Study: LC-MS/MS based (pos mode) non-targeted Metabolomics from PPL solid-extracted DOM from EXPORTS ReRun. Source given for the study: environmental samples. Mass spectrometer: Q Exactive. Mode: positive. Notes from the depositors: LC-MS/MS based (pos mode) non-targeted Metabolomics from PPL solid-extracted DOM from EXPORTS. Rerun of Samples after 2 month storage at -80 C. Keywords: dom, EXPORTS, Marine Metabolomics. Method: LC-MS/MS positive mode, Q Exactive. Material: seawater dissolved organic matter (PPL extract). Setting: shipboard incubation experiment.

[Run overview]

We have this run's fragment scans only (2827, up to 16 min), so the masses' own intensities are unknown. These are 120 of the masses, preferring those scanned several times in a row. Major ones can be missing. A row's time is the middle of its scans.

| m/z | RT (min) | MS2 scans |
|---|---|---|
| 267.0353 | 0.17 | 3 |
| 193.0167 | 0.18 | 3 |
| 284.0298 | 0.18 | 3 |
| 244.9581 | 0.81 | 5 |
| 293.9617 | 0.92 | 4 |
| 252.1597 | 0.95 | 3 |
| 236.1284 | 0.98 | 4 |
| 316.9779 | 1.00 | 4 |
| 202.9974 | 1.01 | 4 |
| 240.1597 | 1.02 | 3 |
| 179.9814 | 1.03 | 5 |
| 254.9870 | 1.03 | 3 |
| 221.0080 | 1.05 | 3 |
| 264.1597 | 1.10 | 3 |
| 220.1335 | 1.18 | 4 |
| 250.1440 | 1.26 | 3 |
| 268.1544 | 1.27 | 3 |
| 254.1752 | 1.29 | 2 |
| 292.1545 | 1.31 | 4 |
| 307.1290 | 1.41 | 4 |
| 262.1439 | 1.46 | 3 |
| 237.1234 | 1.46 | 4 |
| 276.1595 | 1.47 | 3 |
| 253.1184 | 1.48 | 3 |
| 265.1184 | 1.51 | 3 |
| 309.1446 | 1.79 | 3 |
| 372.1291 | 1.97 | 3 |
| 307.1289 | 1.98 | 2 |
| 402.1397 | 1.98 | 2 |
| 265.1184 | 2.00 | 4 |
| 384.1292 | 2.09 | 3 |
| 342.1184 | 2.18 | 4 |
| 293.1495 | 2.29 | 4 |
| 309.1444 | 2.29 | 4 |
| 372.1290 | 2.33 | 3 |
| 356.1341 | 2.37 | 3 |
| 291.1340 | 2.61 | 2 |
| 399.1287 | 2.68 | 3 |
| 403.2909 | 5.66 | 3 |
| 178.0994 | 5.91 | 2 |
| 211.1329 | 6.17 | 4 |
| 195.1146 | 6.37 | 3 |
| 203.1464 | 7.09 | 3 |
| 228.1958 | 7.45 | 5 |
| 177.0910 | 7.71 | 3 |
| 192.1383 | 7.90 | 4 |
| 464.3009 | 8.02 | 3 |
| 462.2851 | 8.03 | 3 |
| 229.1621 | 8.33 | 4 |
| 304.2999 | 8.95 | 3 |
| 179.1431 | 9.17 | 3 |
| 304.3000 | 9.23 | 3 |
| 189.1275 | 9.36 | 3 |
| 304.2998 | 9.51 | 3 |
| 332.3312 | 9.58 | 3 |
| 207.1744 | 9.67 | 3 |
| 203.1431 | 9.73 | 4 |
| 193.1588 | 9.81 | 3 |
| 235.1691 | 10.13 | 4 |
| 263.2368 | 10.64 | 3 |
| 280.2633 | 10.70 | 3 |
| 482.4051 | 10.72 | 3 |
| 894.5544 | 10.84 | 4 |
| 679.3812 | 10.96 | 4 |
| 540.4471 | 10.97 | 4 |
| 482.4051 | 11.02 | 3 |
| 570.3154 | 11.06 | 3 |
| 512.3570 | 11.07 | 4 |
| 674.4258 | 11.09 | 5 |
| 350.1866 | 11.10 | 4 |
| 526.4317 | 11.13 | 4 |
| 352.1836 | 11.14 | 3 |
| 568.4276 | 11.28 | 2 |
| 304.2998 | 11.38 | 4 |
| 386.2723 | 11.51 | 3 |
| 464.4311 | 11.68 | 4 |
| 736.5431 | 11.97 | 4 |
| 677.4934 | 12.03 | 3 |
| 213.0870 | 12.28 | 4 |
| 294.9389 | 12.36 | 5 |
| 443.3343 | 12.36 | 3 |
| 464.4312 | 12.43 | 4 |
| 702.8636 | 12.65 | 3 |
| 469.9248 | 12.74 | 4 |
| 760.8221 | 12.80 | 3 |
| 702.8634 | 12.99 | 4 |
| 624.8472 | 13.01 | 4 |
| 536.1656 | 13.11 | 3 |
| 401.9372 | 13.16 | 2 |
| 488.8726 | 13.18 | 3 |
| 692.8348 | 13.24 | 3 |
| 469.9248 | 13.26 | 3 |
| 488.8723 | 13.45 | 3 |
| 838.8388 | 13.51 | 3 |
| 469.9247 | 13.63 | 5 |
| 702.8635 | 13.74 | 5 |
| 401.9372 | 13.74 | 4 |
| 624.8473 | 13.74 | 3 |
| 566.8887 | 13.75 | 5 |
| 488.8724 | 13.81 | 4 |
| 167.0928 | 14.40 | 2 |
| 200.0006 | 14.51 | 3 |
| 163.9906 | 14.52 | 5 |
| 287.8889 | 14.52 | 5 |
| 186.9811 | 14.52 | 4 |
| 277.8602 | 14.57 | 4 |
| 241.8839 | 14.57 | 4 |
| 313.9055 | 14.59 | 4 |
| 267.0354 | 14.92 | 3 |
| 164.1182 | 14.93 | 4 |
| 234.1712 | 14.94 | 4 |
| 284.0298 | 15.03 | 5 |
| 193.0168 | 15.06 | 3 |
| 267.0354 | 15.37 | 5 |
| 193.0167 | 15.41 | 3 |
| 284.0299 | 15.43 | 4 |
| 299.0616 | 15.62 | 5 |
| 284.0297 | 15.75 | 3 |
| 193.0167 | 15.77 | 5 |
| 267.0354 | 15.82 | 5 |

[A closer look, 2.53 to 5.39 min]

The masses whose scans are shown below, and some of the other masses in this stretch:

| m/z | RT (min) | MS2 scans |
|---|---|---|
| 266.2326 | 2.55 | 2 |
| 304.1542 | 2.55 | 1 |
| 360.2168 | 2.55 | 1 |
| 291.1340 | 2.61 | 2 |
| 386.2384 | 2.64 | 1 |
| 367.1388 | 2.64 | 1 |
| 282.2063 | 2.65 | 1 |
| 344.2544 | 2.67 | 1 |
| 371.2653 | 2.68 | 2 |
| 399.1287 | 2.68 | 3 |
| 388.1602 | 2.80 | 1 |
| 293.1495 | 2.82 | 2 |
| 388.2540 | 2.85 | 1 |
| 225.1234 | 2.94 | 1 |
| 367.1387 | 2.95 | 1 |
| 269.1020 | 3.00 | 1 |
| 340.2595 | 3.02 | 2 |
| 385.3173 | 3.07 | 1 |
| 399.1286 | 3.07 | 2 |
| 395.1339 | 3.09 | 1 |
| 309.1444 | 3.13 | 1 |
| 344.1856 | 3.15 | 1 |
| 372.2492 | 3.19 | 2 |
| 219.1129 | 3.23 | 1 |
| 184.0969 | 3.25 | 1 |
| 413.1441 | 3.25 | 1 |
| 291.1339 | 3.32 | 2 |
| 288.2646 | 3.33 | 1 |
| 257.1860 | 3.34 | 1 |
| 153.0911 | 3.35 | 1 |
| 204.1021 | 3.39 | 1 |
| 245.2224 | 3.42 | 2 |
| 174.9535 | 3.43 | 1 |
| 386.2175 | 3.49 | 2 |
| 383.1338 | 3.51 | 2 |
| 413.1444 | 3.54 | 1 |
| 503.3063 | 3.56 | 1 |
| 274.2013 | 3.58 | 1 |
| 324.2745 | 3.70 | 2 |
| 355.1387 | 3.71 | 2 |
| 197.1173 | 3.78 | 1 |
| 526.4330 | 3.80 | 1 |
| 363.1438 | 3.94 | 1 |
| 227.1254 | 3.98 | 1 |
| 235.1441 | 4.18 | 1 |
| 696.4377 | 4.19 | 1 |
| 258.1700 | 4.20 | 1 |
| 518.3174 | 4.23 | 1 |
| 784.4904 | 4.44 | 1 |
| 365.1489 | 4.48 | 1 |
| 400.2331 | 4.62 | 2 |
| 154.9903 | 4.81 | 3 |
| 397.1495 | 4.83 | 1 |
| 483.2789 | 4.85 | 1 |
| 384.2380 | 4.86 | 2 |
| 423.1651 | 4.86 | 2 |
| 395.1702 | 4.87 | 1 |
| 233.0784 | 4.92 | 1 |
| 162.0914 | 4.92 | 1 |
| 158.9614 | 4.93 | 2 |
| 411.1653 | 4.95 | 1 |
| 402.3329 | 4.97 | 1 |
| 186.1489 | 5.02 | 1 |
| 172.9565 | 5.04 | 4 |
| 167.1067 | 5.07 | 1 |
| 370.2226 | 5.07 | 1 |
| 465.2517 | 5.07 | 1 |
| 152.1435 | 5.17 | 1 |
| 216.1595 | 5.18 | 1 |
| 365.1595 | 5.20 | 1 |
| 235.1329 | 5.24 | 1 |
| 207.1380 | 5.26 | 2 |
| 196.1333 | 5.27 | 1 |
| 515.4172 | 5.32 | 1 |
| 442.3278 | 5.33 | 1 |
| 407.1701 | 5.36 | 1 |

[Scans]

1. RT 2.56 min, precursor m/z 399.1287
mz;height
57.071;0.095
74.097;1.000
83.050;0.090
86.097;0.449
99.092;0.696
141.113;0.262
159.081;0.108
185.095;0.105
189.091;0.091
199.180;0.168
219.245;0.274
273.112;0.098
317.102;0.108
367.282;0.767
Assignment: Small ions: 99.092 C5H11N2+, 86.097 C5H12N+. Possible markers: 86.097 (leucine or isoleucine immonium). Formula: undetermined. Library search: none.

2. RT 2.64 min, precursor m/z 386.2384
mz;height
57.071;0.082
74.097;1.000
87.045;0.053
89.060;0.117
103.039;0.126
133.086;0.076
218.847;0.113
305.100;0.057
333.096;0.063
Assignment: Best ion formula, uncertain: C16H36NO9+.
Annotated peaks:
- 133.086: C6H13O3+
- 103.039: C4H7O3+
- 89.060: C4H9O2+
- 87.045: C4H7O2+
- 57.071: C4H9+

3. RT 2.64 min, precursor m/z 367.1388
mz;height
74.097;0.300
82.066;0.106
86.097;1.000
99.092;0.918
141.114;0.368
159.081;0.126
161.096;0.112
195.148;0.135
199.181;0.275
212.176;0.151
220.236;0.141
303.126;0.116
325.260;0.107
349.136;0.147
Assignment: Small ions: 159.081 C11H11O+, 141.114 C6H13N4+, 99.092 C5H11N2+, 86.097 C5H12N+, 82.066 C5H8N+, 74.097 C4H12N+. Possible markers: 86.097 (leucine or isoleucine immonium). Formula: undetermined. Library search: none.

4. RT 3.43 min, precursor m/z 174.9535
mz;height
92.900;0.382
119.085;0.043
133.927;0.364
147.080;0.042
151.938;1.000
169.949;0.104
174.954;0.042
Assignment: Reads as inorganic or metal-containing ion.

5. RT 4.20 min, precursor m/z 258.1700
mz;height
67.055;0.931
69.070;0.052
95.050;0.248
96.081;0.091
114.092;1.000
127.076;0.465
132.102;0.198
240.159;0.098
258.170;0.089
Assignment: C13H24NO4+; most likely C13H23NO4 as [M+H]+. No structure assigned. Class: Fatty Acyls.
Annotated peaks:
- 258.170: C13H24NO4+ precursor
- 240.159: C13H22NO3+ loss of H2O
- 132.102: C6H14NO2+
- 127.076: C7H11O2+
- 114.092: C6H12NO+
- 96.081: C6H10N+
- 95.050: C6H7O+
- 69.070: C5H9+
- 67.055: C5H7+

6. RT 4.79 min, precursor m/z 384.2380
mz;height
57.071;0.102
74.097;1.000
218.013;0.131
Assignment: Small ions: 74.097 C4H12N+. Tentative formulas, best first: C20H34NO6+, score 0.19. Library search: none.

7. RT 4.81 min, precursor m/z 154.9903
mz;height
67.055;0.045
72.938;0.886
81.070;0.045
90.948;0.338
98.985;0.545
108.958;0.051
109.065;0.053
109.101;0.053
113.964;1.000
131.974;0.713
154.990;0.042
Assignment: Reads as inorganic or metal-containing ion.

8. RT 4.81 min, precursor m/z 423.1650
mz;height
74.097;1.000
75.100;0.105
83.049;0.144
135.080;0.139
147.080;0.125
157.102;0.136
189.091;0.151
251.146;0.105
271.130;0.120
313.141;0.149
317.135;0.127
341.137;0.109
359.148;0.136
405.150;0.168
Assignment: The ion is C21H27O9+. A better scan would help confirm this.

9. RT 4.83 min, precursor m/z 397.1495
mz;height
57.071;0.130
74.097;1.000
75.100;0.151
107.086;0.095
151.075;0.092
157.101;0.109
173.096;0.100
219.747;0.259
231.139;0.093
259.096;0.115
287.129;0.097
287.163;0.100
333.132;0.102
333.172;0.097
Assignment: The ion is C19H25O9+. A better scan would help confirm this. Some main peaks are unassigned, so the spectrum may be mixed.

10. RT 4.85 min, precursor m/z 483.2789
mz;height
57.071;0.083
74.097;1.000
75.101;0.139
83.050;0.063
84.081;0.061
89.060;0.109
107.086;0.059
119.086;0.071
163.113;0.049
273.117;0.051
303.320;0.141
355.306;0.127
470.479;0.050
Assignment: Small ions: 119.086 C9H11+, 107.086 C8H11+, 89.060 C4H9O2+, 84.081 C5H10N+, 83.050 C5H7O+, 74.097 C4H12N+. Formula: undetermined. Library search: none.

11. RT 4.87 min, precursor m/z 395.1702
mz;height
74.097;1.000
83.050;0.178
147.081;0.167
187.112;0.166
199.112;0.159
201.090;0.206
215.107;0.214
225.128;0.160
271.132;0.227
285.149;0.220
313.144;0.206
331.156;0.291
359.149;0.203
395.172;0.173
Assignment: C20H27O8+; most likely C20H26O8 as [M+H]+. No structure assigned.
Annotated peaks:
- 395.172: C20H27O8+ precursor
- 359.149: C20H23O6+ loss of 2 H2O
- 313.144: C19H21O4+
- 285.149: C18H21O3+
- 225.128: C16H17O+
- 215.107: C14H15O2+
- 199.112: C14H15O+
- 187.112: C13H15O+
- 147.081: C10H11O+
- 83.050: C5H7O+

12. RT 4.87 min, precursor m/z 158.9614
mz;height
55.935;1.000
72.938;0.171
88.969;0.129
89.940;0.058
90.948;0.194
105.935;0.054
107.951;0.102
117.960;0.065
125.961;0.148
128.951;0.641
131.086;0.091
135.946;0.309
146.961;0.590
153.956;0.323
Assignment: Reads as salt cluster ion.

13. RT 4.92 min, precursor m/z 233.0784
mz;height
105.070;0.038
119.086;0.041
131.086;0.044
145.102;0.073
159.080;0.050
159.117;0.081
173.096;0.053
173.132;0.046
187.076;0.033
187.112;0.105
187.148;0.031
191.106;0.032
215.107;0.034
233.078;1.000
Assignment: C11H14NaO4+; most likely C11H14O4 as [M+Na]+. No structure assigned.

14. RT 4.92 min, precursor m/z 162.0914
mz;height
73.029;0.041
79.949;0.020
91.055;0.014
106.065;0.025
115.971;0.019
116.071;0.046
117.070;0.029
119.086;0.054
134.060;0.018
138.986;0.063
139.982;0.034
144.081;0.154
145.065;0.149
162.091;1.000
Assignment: C10H12NO+; most likely C10H11NO as [M+H]+. No structure assigned.
Annotated peaks:
- 162.091: C10H12NO+ precursor
- 145.065: C10H9O+ loss of NH3
- 144.081: C10H10N+ loss of H2O
- 134.060: C8H8NO+ loss of C2H4
- 119.086: C9H11+ loss of HNCO
- 117.070: C9H9+ loss of CH3NO
- 106.065: C7H8N+ loss of C3H4O
- 91.055: C7H7+ loss of C3H5NO

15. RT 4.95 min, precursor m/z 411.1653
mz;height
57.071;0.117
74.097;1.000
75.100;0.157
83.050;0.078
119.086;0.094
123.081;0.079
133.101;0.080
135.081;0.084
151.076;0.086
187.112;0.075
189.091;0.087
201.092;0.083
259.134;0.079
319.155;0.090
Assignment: Best ion formula, uncertain: C20H27O9+. Some main peaks are unassigned, so the spectrum may be mixed.

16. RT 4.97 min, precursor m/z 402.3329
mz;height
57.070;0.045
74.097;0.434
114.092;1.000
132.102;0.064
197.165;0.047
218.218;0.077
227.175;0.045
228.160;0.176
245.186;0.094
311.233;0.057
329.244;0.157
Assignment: Best ion formula, uncertain: C21H44N3O4+.
Annotated peaks:
- 329.244: C17H33N2O4+ loss of C4H11N
- 228.160: C12H22NO3+
- 227.175: C12H23N2O2+
- 197.165: C11H21N2O+
- 132.102: C6H14NO2+
- 114.092: C6H12NO+
- 74.097: C4H12N+
- 57.070: C4H9+

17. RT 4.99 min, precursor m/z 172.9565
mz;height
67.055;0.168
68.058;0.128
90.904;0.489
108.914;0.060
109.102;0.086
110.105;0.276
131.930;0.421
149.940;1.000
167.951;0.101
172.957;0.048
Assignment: Reads as inorganic or metal-containing ion.

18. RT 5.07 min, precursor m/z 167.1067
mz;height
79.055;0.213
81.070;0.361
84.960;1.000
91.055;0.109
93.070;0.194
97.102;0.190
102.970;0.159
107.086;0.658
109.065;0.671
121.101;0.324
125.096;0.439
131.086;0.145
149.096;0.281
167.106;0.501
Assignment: The ion is C10H15O2+.
Annotated peaks:
- 167.106: C10H15O2+ precursor
- 149.096: C10H13O+ loss of H2O
- 131.086: C10H11+ loss of 2 H2O
- 125.096: C8H13O+ loss of C2H2O
- 121.101: C9H13+ loss of CH2O2
- 109.065: C7H9O+ loss of C3H6O
- 107.086: C8H11+ loss of C2H4O2
- 97.102: C7H13+ loss of C3H2O2
- 93.070: C7H9+ loss of C3H6O2
- 91.055: C7H7+ loss of C3H8O2
- 81.070: C6H9+ loss of C4H6O2
- 79.055: C6H7+ loss of C4H8O2

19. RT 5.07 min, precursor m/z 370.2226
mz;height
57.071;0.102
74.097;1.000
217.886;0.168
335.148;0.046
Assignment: Best ion formula, uncertain: C19H32NO6+.
Annotated peaks:
- 57.071: C4H9+

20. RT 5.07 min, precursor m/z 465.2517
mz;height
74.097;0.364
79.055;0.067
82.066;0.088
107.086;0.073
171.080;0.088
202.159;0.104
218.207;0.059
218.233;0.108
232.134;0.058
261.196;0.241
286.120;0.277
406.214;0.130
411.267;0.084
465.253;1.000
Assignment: Small ions: 171.080 C12H11O+, 107.086 C8H11+, 82.066 C5H8N+, 79.055 C6H7+, 74.097 C4H12N+. Formula: undetermined. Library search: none.

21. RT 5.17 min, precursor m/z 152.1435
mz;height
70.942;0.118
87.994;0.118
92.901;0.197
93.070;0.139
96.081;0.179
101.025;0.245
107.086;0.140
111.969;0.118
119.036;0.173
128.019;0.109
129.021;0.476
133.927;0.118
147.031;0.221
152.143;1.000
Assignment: Best ion formula, uncertain: C10H18N+.

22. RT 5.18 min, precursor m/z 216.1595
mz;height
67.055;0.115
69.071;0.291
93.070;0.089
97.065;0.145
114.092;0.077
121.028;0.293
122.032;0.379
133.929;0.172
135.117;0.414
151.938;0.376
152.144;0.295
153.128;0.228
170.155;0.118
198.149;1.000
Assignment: C11H22NO3+; most likely C11H21NO3 as [M+H]+. No structure assigned.
Ranked candidates for C11H21NO3 [M+H]+:
- 11-amino-11-oxoundecanoic acid, NC(=O)CCCCCCCCCC(=O)O (in silico): 0.12
- other: 0.88
Annotated peaks:
- 198.149: C11H20NO2+ loss of H2O
- 170.155: C10H20NO+ loss of CH2O2
- 153.128: C10H17O+ loss of CH5NO2
- 152.144: C10H18N+ loss of CH2O2 + H2O
- 135.117: C10H15+
- 114.092: C6H12NO+
- 97.065: C6H9O+
- 93.070: C7H9+
- 69.071: C5H9+
- 67.055: C5H7+

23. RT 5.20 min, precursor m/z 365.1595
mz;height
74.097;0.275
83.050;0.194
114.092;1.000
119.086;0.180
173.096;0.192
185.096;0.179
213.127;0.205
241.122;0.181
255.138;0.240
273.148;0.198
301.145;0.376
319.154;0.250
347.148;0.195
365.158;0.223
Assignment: C19H25O7+; most likely C19H24O7 as [M+H]+. No structure assigned.
Annotated peaks:
- 365.158: C19H25O7+ precursor
- 319.154: C18H23O5+ loss of CH2O2
- 301.145: C18H21O4+ loss of CH2O2 + H2O
- 273.148: C17H21O3+ loss of C2H4O4
- 213.127: C15H17O+
- 185.096: C13H13O+
- 173.096: C12H13O+
- 119.086: C9H11+
- 83.050: C5H7O+

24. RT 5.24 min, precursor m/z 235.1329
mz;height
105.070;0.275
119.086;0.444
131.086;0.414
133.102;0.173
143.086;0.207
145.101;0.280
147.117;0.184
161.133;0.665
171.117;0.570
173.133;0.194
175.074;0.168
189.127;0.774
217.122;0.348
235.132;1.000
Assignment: C14H19O3+; most likely C14H18O3 as [M+H]+. No structure assigned.
Annotated peaks:
- 235.132: C14H19O3+ precursor
- 217.122: C14H17O2+ loss of H2O
- 189.127: C13H17O+ loss of CH2O2
- 173.133: C13H17+ loss of CH2O3
- 171.117: C13H15+ loss of CH2O2 + H2O
- 161.133: C12H17+ loss of C2H2O3
- 147.117: C11H15+ loss of C3H4O3
- 145.101: C11H13+ loss of C3H6O3
- 143.086: C11H11+ loss of C3H8O3
- 133.102: C10H13+
- 131.086: C10H11+
- 119.086: C9H11+
- 105.070: C8H9+

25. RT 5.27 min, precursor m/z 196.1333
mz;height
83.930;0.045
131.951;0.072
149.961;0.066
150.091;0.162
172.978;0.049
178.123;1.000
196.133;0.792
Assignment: The ion is C11H18NO2+. A better scan would help confirm this.
Annotated peaks:
- 196.133: C11H18NO2+ precursor
- 178.123: C11H16NO+ loss of H2O

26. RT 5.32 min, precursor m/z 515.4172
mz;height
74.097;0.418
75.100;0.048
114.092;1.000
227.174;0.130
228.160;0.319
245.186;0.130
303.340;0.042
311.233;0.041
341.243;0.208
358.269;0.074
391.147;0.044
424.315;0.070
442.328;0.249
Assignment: Small ions: 114.092 C6H12NO+, 74.097 C4H12N+. Tentative formulas, best first: C27H55N4O5+, score 0.08. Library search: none.

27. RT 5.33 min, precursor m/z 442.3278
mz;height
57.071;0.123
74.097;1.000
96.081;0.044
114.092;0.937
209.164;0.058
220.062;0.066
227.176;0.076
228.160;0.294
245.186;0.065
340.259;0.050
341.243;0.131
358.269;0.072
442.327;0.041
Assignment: Best ion formula, uncertain: C23H44N3O5+.
Annotated peaks:
- 442.327: C23H44N3O5+ precursor
- 340.259: C18H34N3O3+
- 245.186: C12H25N2O3+
- 228.160: C12H22NO3+
- 227.176: C12H23N2O2+
- 220.062: C11H10NO4+
- 209.164: C12H21N2O+
- 114.092: C6H12NO+
- 96.081: C6H10N+
- 74.097: C4H12N+
- 57.071: C4H9+

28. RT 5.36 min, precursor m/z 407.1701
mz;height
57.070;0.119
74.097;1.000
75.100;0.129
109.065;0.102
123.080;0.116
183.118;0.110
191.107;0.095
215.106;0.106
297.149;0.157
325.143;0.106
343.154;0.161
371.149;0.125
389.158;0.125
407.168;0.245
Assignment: The ion is C21H27O8+.

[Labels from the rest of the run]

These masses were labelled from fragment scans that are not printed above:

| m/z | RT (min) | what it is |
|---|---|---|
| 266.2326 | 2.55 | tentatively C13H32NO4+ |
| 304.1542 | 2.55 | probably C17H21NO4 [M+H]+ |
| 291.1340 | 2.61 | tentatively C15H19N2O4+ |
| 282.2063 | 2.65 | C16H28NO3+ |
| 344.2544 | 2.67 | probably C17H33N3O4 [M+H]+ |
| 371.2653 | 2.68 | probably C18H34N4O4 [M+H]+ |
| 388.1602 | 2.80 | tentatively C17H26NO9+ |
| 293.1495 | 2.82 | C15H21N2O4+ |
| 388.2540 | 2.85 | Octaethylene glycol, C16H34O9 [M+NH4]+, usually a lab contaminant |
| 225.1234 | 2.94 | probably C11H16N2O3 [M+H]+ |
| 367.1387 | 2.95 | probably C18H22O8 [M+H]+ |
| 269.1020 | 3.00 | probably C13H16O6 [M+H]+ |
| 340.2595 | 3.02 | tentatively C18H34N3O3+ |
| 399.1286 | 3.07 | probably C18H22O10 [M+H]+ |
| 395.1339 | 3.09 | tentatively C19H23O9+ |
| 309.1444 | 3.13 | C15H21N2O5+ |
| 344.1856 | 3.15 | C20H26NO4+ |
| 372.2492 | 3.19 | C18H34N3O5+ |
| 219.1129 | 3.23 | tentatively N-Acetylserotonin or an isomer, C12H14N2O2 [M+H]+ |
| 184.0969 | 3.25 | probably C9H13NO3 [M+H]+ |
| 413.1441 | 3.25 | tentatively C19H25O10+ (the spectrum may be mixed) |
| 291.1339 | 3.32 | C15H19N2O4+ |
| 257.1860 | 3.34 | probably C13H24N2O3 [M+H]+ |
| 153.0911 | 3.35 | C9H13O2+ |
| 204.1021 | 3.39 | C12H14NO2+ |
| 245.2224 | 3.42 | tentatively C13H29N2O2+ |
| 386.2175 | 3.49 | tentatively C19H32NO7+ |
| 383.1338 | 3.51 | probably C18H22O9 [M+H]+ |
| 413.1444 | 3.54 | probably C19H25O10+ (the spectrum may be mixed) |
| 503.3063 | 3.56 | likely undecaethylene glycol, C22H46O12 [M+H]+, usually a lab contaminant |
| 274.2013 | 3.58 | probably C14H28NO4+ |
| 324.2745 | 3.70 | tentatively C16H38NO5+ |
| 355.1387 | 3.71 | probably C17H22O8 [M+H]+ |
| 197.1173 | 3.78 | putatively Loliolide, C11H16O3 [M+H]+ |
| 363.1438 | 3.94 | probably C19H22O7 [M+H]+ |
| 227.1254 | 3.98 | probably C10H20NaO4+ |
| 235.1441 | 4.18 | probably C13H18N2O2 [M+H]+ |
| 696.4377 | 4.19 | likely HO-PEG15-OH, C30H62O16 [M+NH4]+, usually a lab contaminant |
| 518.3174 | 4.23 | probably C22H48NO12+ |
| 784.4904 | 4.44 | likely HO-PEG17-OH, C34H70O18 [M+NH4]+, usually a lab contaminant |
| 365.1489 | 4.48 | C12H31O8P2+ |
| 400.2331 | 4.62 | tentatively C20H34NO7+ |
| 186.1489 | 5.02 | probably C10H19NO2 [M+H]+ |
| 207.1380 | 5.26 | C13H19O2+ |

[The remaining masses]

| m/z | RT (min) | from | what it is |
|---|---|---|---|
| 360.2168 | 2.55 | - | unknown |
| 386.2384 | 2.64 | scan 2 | tentatively C16H36NO9+ |
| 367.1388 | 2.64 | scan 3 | unknown |
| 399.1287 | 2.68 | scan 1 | unknown |
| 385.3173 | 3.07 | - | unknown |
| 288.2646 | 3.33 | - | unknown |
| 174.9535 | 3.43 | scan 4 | probably an inorganic or metal-containing ion |
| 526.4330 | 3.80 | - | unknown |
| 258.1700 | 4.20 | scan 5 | probably C13H23NO4 [M+H]+ |
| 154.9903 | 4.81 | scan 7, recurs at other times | probably an inorganic or metal-containing ion (perhaps background, or a peak's tail) |
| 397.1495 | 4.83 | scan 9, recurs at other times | probably C19H25O9+ (the spectrum may be mixed) (perhaps background, or a peak's tail) |
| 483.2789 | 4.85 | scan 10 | unknown |
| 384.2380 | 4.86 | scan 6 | unknown |
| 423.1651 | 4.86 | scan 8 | probably C21H27O9+ |
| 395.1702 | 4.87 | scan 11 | probably C20H26O8 [M+H]+ |
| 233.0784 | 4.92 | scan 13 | probably C11H14O4 [M+Na]+ |
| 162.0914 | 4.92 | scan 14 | probably C10H11NO [M+H]+ |
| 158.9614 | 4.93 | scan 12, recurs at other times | probably a salt cluster ion (perhaps background, or a peak's tail) |
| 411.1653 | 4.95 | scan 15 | tentatively C20H27O9+ (the spectrum may be mixed) |
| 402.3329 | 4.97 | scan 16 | tentatively C21H44N3O4+ |
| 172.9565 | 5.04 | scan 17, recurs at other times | probably an inorganic or metal-containing ion (perhaps background, or a peak's tail) |
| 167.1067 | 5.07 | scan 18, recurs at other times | C10H15O2+ (perhaps background, or a peak's tail) |
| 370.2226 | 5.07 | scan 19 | tentatively C19H32NO6+ |
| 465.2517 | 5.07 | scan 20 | unknown |
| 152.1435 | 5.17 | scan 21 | tentatively C10H18N+ |
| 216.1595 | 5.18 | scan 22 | probably C11H21NO3 [M+H]+ |
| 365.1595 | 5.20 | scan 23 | probably C19H24O7 [M+H]+ |
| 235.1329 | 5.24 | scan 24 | probably C14H18O3 [M+H]+ |
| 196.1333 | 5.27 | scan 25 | probably C11H18NO2+ |
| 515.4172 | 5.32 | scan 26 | unknown |
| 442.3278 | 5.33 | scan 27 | tentatively C23H44N3O5+ |
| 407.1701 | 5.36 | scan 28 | probably C21H27O8+ |